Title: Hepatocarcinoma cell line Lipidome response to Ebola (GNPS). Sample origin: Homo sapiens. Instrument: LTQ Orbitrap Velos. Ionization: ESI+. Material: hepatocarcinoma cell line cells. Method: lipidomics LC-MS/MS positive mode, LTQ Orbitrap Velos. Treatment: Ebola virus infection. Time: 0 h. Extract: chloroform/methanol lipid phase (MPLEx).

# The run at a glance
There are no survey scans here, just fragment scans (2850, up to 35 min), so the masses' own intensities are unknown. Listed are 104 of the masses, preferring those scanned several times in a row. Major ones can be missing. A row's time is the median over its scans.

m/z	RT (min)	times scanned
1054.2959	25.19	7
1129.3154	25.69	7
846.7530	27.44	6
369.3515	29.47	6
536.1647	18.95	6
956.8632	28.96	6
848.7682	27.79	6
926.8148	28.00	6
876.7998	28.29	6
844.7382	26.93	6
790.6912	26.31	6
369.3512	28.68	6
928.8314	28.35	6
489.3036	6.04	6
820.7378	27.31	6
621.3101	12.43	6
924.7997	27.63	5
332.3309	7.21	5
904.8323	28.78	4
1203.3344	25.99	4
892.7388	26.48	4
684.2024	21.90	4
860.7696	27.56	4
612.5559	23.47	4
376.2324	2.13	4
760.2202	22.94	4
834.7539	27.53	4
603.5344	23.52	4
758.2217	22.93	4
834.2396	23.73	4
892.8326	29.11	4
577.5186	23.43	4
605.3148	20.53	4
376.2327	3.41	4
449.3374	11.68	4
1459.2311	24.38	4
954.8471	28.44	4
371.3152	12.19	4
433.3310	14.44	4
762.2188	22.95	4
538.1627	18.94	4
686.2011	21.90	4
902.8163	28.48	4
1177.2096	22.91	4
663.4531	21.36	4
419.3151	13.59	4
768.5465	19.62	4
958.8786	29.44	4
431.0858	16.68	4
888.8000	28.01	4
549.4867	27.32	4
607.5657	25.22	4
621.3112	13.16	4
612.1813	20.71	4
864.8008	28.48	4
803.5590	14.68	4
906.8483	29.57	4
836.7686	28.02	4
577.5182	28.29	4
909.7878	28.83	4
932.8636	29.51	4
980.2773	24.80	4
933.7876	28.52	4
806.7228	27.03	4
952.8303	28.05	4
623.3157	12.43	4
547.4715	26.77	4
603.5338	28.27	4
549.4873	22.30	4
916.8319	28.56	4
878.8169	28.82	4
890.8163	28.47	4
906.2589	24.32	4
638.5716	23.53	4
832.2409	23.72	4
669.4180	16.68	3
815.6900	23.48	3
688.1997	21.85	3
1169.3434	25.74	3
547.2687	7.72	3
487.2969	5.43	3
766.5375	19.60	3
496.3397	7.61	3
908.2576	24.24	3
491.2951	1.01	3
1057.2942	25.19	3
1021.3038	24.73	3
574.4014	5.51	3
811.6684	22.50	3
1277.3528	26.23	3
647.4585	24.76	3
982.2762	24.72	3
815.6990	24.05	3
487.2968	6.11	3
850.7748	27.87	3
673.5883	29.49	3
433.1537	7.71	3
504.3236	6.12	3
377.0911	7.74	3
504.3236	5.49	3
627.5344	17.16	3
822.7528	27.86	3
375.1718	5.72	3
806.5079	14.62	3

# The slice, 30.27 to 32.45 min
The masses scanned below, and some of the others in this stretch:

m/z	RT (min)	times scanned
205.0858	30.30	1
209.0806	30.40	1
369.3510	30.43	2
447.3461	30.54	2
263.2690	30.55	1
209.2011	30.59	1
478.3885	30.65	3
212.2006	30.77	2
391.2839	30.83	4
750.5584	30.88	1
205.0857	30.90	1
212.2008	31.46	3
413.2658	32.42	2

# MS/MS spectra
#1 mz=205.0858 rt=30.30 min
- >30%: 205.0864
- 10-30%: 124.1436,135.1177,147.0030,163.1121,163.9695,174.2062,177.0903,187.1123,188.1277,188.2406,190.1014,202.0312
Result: Best ion formula, uncertain: C12H13O3+. This scan alone may not settle the call.

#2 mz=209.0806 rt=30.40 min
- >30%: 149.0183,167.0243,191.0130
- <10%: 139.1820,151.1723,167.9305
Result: Best ion formula, uncertain: C11H13O4+. Much of the strong signal is not assigned to this ion.

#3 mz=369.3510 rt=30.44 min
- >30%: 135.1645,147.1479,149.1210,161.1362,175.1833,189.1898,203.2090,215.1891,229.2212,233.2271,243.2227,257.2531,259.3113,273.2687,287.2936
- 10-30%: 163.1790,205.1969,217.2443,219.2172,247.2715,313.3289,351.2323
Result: The ion is C27H45+. This scan alone may not settle the call. Much of the strong signal is not assigned to this ion.

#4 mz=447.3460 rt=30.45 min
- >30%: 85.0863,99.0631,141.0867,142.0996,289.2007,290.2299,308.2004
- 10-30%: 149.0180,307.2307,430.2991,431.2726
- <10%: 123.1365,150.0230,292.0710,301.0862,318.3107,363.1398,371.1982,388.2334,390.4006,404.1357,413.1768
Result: Best ion formula, uncertain: C28H47O4+. Much of the strong signal is not assigned to this ion.

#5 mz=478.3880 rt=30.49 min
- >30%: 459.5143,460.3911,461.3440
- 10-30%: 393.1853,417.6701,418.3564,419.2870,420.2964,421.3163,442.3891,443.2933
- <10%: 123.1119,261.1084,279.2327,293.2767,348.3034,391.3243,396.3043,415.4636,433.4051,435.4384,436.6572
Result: Best ion formula, uncertain: C29H52NO4+. Much of the strong signal is not assigned to this ion.

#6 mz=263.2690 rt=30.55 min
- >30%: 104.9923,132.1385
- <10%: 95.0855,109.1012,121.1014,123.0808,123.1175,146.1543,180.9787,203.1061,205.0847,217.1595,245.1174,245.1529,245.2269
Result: Best ion formula, uncertain: C14H35N2O2+.
Peak formulas, by exact mass:
132.1385: C7H18NO+

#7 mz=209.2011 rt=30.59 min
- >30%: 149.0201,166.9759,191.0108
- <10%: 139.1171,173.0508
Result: Reads as siloxane background ion. This scan alone may not settle the call.

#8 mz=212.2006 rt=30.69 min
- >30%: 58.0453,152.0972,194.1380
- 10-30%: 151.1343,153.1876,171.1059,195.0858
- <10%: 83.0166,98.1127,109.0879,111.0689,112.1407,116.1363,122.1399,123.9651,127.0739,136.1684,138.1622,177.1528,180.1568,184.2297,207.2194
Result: Best ion formula, uncertain: C13H26NO+. This scan alone may not settle the call. Much of the strong signal is not assigned to this ion.

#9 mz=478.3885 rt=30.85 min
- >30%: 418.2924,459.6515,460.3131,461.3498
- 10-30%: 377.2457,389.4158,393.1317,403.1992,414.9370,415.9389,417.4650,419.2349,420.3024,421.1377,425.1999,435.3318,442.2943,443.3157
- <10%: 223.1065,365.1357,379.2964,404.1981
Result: Best ion formula, uncertain: C29H52NO4+. This scan alone may not settle the call. Much of the strong signal is not assigned to this ion.

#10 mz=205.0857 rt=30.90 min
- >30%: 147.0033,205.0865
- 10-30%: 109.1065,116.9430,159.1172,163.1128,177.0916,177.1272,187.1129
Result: Best ion formula, uncertain: C12H13O3+. This scan alone may not settle the call.

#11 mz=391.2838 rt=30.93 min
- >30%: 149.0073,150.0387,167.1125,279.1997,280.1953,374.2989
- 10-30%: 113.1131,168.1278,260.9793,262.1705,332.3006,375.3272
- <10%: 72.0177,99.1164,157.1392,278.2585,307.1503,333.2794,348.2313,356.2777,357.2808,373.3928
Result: Best ion formula, uncertain: C24H39O4+. Much of the strong signal is not assigned to this ion.

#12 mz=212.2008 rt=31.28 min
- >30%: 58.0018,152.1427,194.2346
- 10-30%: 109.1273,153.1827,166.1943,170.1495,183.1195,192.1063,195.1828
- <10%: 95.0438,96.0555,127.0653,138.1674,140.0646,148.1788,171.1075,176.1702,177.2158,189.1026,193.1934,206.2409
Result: Best ion formula, uncertain: C13H26NO+. Much of the strong signal is not assigned to this ion.

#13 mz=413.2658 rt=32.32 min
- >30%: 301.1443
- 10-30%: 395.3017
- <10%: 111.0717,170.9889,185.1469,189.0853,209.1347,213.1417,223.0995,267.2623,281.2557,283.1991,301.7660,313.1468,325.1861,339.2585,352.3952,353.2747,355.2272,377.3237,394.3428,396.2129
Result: Best ion formula, uncertain: C24H38NaO4+. This scan alone may not settle the call. Much of the strong signal is not assigned to this ion.

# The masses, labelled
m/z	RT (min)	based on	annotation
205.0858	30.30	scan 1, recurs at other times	tentatively C12H13O3+ (perhaps background, or a peak's tail)
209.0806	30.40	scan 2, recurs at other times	tentatively C11H13O4+ (the spectrum may be mixed) (perhaps background, or a peak's tail)
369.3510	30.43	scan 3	probably C27H45+ (the spectrum may be mixed)
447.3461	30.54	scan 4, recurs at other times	tentatively C28H47O4+ (the spectrum may be mixed) (perhaps background, or a peak's tail)
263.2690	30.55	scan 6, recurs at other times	tentatively C14H35N2O2+ (perhaps background, or a peak's tail)
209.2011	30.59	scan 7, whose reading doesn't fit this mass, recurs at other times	no label (perhaps background, or a peak's tail)
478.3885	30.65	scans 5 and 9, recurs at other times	tentatively C29H52NO4+ (the spectrum may be mixed) (perhaps background, or a peak's tail)
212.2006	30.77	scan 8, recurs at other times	tentatively C13H26NO+ (the spectrum may be mixed) (perhaps background, or a peak's tail)
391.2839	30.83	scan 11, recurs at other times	tentatively C24H39O4+ (the spectrum may be mixed) (perhaps background, or a peak's tail)
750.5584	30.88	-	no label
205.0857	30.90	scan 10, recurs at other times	tentatively C12H13O3+ (perhaps background, or a peak's tail)
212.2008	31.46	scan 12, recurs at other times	tentatively C13H26NO+ (the spectrum may be mixed) (perhaps background, or a peak's tail)
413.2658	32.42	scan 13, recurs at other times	tentatively C24H38NaO4+ (the spectrum may be mixed) (perhaps background, or a peak's tail)